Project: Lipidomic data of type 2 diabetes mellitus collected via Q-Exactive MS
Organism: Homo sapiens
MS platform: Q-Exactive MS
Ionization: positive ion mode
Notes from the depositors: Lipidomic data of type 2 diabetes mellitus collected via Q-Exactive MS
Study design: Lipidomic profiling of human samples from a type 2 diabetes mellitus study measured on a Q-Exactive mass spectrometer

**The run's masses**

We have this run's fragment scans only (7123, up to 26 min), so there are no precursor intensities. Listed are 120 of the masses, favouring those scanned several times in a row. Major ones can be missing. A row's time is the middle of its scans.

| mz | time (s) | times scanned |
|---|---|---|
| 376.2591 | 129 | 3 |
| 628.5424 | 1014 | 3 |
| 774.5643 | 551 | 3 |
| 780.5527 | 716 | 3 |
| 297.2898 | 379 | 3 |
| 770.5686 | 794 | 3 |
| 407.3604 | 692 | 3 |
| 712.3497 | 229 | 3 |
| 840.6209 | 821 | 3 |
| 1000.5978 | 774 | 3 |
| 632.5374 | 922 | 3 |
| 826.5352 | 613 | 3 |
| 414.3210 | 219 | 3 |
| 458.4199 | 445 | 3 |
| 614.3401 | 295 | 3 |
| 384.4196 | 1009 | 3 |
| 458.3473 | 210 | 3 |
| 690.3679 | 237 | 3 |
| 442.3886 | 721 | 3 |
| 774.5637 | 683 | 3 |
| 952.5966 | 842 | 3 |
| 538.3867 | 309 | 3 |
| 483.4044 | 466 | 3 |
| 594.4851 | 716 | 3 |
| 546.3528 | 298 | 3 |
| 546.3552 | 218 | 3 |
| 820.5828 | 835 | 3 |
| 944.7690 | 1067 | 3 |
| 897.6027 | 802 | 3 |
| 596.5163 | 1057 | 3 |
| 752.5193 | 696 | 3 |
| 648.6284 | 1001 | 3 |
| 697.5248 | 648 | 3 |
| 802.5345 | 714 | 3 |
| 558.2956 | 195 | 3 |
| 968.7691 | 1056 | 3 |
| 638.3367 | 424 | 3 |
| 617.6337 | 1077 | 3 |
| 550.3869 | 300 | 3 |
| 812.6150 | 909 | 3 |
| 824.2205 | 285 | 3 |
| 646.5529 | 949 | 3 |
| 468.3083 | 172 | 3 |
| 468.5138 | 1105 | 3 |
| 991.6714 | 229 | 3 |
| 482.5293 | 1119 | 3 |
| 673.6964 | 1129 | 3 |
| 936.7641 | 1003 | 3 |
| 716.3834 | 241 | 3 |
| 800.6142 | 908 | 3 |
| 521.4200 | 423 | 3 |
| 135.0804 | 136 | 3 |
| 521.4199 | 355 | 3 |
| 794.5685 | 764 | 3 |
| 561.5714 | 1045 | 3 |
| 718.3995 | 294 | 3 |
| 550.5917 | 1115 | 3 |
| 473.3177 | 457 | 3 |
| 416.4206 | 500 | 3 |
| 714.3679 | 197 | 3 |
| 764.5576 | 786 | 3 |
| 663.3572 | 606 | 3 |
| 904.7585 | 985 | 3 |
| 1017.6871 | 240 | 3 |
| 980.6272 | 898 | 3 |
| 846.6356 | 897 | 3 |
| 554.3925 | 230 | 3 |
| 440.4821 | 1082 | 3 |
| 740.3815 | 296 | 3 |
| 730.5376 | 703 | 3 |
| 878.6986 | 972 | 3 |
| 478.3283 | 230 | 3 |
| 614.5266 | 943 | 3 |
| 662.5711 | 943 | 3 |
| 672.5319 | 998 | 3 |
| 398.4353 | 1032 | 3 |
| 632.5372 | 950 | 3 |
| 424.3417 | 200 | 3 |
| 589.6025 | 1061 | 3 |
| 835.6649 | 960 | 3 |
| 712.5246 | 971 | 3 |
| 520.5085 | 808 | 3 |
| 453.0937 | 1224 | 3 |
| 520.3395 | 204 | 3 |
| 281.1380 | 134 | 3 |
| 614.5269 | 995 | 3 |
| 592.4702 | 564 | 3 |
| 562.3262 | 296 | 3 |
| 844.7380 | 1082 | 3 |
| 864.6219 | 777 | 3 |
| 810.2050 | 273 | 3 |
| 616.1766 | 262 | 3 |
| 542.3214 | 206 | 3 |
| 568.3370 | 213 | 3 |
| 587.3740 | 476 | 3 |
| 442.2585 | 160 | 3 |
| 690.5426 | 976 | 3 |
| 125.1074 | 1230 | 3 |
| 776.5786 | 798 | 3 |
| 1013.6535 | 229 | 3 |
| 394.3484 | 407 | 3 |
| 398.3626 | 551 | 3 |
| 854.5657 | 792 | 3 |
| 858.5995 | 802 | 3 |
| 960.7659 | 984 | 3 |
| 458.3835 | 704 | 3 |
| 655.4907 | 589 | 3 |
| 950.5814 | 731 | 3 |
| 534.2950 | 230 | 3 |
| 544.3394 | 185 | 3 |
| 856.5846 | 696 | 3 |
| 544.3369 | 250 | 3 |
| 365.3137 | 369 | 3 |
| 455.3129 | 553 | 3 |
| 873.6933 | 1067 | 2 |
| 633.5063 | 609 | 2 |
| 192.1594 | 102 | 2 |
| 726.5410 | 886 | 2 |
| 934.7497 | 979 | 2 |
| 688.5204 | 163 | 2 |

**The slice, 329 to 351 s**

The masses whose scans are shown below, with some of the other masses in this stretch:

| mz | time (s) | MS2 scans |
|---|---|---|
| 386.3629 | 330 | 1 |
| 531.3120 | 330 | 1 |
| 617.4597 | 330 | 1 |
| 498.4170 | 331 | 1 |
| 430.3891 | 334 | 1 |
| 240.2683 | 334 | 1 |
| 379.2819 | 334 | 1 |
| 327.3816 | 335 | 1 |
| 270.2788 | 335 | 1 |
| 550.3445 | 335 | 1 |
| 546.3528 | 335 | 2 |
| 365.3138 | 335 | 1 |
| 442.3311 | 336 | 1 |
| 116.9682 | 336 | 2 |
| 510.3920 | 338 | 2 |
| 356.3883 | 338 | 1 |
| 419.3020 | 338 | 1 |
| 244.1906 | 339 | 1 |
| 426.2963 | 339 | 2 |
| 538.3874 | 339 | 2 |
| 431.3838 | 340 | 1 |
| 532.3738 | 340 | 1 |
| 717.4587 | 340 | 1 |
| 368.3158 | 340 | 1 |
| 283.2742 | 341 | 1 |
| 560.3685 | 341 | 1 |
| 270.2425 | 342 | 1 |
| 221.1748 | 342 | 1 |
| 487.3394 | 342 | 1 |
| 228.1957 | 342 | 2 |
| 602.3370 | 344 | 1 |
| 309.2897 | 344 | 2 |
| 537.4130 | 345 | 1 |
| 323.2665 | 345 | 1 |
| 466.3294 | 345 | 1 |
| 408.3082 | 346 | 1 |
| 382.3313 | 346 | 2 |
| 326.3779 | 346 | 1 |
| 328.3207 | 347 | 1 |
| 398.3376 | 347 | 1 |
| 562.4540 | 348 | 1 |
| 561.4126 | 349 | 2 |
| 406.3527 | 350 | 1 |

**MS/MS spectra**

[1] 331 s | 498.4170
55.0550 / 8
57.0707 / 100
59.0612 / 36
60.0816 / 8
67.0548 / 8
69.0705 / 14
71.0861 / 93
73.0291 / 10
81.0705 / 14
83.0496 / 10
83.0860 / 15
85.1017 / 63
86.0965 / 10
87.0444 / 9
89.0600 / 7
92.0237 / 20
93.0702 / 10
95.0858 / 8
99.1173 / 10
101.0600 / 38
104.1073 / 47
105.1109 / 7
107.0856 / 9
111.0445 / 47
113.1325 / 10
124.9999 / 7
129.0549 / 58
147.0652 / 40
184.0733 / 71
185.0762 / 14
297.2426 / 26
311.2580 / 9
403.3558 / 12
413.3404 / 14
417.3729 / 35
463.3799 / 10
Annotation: Fragments with one fitting formula: 129.0549 C6H9O3+, 113.1325 C8H17+, 111.0445 C6H7O2+, 107.0856 C8H11+, 104.1073 C5H14NO+, 101.0600 C5H9O2+, 99.1173 C7H15+, 95.0858 C7H11+, 93.0702 C7H9+, 89.0600 C4H9O2+, 87.0444 C4H7O2+, 86.0965 C5H12N+, 85.1017 C6H13+, 83.0860 C6H11+, 83.0496 C5H7O+, 81.0705 C6H9+, 73.0291 C3H5O2+, 71.0861 C5H11+, 69.0705 C5H9+, 67.0548 C5H7+.

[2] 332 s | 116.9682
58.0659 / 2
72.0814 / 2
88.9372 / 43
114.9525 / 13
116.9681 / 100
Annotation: Reads as inorganic or metal-containing ion.

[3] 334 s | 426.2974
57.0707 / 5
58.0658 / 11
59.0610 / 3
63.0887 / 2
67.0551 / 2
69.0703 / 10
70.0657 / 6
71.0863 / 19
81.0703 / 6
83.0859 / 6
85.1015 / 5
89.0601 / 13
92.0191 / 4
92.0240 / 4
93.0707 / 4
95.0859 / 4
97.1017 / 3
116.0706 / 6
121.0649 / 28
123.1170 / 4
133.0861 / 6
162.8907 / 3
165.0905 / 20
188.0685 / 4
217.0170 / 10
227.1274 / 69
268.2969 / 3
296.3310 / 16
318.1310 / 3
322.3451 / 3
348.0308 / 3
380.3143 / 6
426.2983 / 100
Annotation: Ion formula probably C25H41NNaO3+. Another ion of the same compound would help confirm this.
Peak formulas, by exact mass: 57.0707 C4H9+ | 58.0658 C3H8N+ | 69.0703 C5H9+ | 70.0657 C4H8N+ | 71.0863 C5H11+ | 81.0703 C6H9+ | 83.0859 C6H11+ | 85.1015 C6H13+ | 93.0707 C7H9+ | 95.0859 C7H11+ | 97.1017 C7H13+ | 116.0706 C5H10NO2+ | 121.0649 C8H9O+ | 123.1170 C9H15+ | 165.0905 C10H13O2+ | 188.0685 C9H11NNaO2+ | 426.2983 precursor

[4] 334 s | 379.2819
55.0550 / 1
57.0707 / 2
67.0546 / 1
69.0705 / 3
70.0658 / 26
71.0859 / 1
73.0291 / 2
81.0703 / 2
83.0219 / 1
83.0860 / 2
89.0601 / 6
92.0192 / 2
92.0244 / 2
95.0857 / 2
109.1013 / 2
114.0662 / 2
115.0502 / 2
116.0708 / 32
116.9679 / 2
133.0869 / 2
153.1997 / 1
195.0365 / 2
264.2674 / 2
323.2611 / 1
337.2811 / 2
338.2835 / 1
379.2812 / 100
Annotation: Fragments with one fitting formula: 116.0708 C5H10NO2+, 115.0502 C4H7N2O2+, 114.0662 C4H8N3O+, 109.1013 C8H13+, 95.0857 C7H11+, 92.0244 C4H2N3+, 89.0601 C4H9O2+, 83.0860 C6H11+, 81.0703 C6H9+, 73.0291 C3H5O2+, 70.0658 C4H8N+, 69.0705 C5H9+.

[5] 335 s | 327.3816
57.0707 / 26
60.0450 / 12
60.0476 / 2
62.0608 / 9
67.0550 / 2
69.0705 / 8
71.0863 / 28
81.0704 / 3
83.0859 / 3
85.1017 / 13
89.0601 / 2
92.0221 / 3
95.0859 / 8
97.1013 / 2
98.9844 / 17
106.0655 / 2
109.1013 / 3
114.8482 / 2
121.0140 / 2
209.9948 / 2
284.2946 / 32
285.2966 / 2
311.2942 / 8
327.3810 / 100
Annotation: Fragments with one fitting formula: 109.1013 C8H13+, 106.0655 C7H8N+, 97.1013 C7H13+, 95.0859 C7H11+, 89.0601 C4H9O2+, 85.1017 C6H13+, 83.0859 C6H11+, 81.0704 C6H9+, 69.0705 C5H9+, 60.0450 C2H6NO+.

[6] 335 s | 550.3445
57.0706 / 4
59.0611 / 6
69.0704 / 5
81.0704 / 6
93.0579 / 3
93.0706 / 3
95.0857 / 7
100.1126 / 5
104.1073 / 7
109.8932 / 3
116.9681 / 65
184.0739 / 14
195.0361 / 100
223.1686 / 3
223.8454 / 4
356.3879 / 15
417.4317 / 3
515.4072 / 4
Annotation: Fragments with one fitting formula: 104.1073 C5H14NO+, 95.0857 C7H11+, 81.0704 C6H9+, 69.0704 C5H9+, 59.0611 C2H7N2+.

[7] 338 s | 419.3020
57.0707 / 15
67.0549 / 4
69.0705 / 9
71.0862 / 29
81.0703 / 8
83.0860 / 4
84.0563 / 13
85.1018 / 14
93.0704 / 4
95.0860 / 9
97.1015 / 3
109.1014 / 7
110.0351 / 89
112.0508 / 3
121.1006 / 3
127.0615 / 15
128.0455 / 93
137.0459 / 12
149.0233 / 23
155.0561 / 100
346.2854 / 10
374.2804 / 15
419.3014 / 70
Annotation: Fragments with one fitting formula: 137.0459 C5H5N4O+, 110.0351 C4H4N3O+, 109.1014 C8H13+, 95.0860 C7H11+, 85.1018 C6H13+, 84.0563 C3H6N3+, 81.0703 C6H9+, 71.0862 C5H11+, 69.0705 C5H9+.

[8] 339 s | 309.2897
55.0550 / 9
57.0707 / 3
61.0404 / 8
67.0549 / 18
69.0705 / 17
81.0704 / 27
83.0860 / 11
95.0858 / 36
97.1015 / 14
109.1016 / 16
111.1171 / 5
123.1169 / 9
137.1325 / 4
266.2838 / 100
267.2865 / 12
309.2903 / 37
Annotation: Composition C19H37N2O+; not identified further.
Peak formulas, by exact mass: 55.0550 C4H7+ | 67.0549 C5H7+ | 69.0705 C5H9+ | 81.0704 C6H9+ | 83.0860 C6H11+ | 95.0858 C7H11+ | 97.1015 C7H13+ | 109.1016 C8H13+ | 111.1171 C8H15+ | 123.1169 C9H15+ | 137.1325 C10H17+ | 309.2903 precursor

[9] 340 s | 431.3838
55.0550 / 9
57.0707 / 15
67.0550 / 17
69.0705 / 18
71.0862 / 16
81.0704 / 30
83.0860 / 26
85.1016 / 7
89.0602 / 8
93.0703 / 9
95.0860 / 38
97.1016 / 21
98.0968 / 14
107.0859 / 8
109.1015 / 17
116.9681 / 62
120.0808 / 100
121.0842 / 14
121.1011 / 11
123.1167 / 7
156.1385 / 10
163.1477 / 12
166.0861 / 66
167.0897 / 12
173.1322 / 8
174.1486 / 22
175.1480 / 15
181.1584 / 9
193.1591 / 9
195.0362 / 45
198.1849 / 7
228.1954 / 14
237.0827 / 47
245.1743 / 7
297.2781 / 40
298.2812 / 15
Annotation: Fragments with one fitting formula: 156.1385 C9H18NO+, 123.1167 C9H15+, 121.1011 C9H13+, 120.0808 C8H10N+, 109.1015 C8H13+, 107.0859 C8H11+, 98.0968 C6H12N+, 97.1016 C7H13+, 95.0860 C7H11+, 93.0703 C7H9+, 89.0602 C4H9O2+, 85.1016 C6H13+, 83.0860 C6H11+, 81.0704 C6H9+, 71.0862 C5H11+, 69.0705 C5H9+.

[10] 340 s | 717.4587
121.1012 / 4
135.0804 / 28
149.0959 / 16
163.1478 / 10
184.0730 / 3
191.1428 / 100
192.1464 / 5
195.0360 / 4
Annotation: Likely Antioxidant TH-1790, Cc1cc(C(C)(C)C)c(O)c(C)c1Cn1c(=O)n(Cc2c(C)cc(C(C)(C)C)c(O)c2C)c(=O)n(Cc2c(C)cc(C(C)(C)C)c(O)c2C)c1=O (C42H57N3O6, [M+NH4]+).
Peak formulas, by exact mass: 121.1012 C9H13+ | 135.0804 C9H11O+ | 149.0959 C10H13O+ | 163.1478 C12H19+ | 191.1428 C13H19O+ from *Cc1c(C)cc(C(C)(C)C)c(O)c1C
Ranked candidates for C42H57N3O6 [M+NH4]+: Antioxidant TH-1790, Cc1cc(C(C)(C)C)c(O)c(C)c1Cn1c(=O)n(Cc2c(C)cc(C(C)(C)C)c(O)c2C)c(=O)n(Cc2c(C)cc(C(C)(C)C)c(O)c2C)c1=O: 0.81 | none of these: 0.19

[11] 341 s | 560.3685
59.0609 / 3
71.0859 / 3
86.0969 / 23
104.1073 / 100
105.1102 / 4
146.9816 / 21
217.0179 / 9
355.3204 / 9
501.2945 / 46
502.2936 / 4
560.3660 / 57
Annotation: Fragments with one fitting formula: 104.1073 C5H14NO+, 86.0969 C5H12N+.

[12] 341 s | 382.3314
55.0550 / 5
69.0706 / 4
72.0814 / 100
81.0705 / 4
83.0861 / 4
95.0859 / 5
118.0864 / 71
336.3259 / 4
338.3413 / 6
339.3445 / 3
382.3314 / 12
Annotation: A weak lead: FA 18:1 amide of valine, C23H43NO3, [M+H]+.
Peak formulas, by exact mass: 55.0550 C4H7+ | 69.0706 C5H9+ | 72.0814 C4H10N+ | 81.0705 C6H9+ | 83.0861 C6H11+ | 95.0859 C7H11+ | 118.0864 C5H12NO2+ | 382.3314 precursor

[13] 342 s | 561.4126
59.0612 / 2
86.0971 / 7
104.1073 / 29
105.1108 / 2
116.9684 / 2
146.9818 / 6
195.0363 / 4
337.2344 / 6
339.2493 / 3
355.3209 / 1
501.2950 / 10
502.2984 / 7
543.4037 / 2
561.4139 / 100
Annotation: Fragments with one fitting formula: 104.1073 C5H14NO+, 86.0971 C5H12N+.

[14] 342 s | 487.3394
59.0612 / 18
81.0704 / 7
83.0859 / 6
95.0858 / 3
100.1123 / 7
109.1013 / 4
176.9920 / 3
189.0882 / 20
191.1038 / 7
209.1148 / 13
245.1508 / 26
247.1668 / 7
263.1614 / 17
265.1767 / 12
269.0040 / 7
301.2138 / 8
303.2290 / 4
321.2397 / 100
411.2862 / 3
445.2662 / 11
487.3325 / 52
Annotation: Fragments with one fitting formula: 100.1123 C6H14N+, 83.0859 C6H11+, 81.0704 C6H9+.

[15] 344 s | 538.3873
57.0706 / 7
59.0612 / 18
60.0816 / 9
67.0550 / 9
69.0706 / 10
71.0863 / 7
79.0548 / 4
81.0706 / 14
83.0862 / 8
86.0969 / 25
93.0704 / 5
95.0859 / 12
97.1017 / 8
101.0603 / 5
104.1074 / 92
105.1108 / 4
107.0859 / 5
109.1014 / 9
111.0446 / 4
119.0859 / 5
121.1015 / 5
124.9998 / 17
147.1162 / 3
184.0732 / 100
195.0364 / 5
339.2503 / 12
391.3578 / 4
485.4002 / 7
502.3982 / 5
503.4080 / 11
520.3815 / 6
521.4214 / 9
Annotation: lysophosphatidylcholine; LPC 19:0; C27H56NO7P; [M+H]+. The spectrum gives chain length, not branching or attachment site.
Peak formulas, by exact mass: 57.0706 C4H9+ | 60.0816 C3H10N+ | 67.0550 C5H7+ | 69.0706 C5H9+ | 71.0863 C5H11+ | 79.0548 C6H7+ | 81.0706 C6H9+ | 83.0862 C6H11+ | 86.0969 C5H12N+ | 93.0704 C7H9+ | 95.0859 C7H11+ | 97.1017 C7H13+ | 101.0603 C5H9O2+ | 104.1074 C5H14NO+ | 107.0859 C8H11+ | 109.1014 C8H13+ | 111.0446 C6H7O2+ | 119.0859 C9H11+ | 121.1015 C9H13+ | 124.9998 C2H6O4P+ | 184.0732 C5H15NO4P+

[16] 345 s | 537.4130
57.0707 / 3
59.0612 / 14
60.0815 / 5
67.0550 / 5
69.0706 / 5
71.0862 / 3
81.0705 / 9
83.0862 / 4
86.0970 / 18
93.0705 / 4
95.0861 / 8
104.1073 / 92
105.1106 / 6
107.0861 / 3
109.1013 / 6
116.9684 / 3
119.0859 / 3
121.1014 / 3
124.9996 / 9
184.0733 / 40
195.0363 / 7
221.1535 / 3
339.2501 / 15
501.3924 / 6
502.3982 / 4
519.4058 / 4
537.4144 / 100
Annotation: Fragments with one fitting formula: 109.1013 C8H13+, 104.1073 C5H14NO+, 95.0861 C7H11+, 86.0970 C5H12N+, 81.0705 C6H9+, 69.0706 C5H9+.

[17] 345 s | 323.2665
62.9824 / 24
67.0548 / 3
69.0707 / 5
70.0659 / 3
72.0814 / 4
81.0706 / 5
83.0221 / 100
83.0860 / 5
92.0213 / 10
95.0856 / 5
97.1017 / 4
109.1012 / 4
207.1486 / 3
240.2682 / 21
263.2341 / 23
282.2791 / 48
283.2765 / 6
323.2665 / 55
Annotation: Fragments with one fitting formula: 95.0856 C7H11+, 83.0860 C6H11+, 81.0706 C6H9+.

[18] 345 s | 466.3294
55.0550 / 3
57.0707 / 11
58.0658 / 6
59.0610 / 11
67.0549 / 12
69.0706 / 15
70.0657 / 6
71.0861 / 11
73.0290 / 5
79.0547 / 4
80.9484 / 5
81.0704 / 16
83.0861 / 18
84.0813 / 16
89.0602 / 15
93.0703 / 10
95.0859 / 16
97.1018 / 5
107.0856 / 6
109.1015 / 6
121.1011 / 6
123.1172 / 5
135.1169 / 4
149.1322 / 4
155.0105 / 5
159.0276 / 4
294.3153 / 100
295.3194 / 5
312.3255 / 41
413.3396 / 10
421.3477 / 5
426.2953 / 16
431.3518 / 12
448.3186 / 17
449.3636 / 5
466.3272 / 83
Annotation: Fragments with one fitting formula: 123.1172 C9H15+, 121.1011 C9H13+, 109.1015 C8H13+, 107.0856 C8H11+, 97.1018 C7H13+, 95.0859 C7H11+, 93.0703 C7H9+, 89.0602 C4H9O2+, 84.0813 C5H10N+, 83.0861 C6H11+, 81.0704 C6H9+, 73.0290 C3H5O2+, 71.0861 C5H11+, 70.0657 C4H8N+, 69.0706 C5H9+, 67.0549 C5H7+, 59.0610 C2H7N2+, 58.0658 C3H8N+.

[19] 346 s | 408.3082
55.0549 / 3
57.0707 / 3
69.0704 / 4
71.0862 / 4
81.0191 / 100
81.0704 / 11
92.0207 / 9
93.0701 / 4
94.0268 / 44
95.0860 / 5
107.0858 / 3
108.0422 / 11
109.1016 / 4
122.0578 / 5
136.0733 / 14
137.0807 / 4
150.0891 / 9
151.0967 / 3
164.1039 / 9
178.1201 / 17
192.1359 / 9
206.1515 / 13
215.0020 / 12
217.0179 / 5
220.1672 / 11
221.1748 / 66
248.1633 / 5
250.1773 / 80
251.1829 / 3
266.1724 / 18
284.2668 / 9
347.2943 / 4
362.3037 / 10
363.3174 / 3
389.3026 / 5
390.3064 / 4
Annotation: Precursor loses CH2O2 to 362.3037. Fragments with one fitting formula: 95.0860 C7H11+, 81.0704 C6H9+.

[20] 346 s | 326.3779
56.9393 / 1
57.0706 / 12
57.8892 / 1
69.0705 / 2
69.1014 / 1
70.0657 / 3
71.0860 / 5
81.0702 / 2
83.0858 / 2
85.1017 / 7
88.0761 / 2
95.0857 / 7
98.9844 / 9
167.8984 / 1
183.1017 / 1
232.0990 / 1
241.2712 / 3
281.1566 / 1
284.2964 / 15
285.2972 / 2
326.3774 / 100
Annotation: Ion formula probably C22H48N+. This spectrum alone may not be enough to confirm it.

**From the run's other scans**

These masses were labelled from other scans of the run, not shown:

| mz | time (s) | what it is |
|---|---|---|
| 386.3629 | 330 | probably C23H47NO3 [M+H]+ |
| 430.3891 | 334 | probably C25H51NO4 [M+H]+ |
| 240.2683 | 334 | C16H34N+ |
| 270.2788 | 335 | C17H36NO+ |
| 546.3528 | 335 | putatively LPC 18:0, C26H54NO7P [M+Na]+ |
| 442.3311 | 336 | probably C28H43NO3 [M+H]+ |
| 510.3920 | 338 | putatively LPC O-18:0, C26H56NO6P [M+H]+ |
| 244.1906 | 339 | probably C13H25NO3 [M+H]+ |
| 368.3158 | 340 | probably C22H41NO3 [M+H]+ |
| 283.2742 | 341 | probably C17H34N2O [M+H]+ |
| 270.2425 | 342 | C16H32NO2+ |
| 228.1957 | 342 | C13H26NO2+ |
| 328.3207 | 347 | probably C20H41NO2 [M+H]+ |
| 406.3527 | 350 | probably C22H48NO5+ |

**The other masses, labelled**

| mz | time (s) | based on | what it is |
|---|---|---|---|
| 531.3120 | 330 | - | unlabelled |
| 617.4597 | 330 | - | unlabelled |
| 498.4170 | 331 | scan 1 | unlabelled |
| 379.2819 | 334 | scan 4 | unlabelled |
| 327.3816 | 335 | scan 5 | unlabelled |
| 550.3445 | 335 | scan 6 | unlabelled |
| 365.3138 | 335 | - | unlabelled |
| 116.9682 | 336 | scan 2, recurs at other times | probably an inorganic or metal-containing ion (perhaps background, or a peak's tail) |
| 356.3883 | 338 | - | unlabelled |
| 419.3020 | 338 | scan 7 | unlabelled |
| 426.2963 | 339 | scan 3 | tentatively C25H41NNaO3+ |
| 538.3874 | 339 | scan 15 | LPC 19:0, C27H56NO7P [M+H]+ |
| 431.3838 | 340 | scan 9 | unlabelled |
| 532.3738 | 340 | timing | probably [M+Na]+ of the molecule that gives 510.3920 (putatively LPC O-18:0) |
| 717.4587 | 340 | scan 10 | likely Antioxidant TH-1790, C42H57N3O6 [M+NH4]+, usually a lab contaminant |
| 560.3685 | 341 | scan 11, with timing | probably [M+Na]+ of the molecule that gives 538.3874 (LPC 19:0) |
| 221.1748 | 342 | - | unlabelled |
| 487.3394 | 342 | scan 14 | unlabelled |
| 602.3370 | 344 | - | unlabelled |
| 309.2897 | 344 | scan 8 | C19H37N2O+ |
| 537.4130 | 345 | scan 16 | unlabelled |
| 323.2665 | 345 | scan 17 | unlabelled |
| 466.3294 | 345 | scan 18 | unlabelled |
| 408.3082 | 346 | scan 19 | unlabelled |
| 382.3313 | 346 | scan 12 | tentatively FA 18:1 amide of valine, C23H43NO3 [M+H]+ |
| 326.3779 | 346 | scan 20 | tentatively C22H48N+ |
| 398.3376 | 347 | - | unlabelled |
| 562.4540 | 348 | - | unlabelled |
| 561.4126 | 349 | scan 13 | unlabelled |

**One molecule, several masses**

- At 338 s, 2 masses probably come from one molecule, putatively LPC O-18:0 (C26H56NO6P): 510.3920 [M+H]+ and 532.3738 [M+Na]+.
- At 339 s, 2 masses probably come from one molecule, LPC 19:0 (C27H56NO7P): 538.3874 [M+H]+ and 560.3685 [M+Na]+.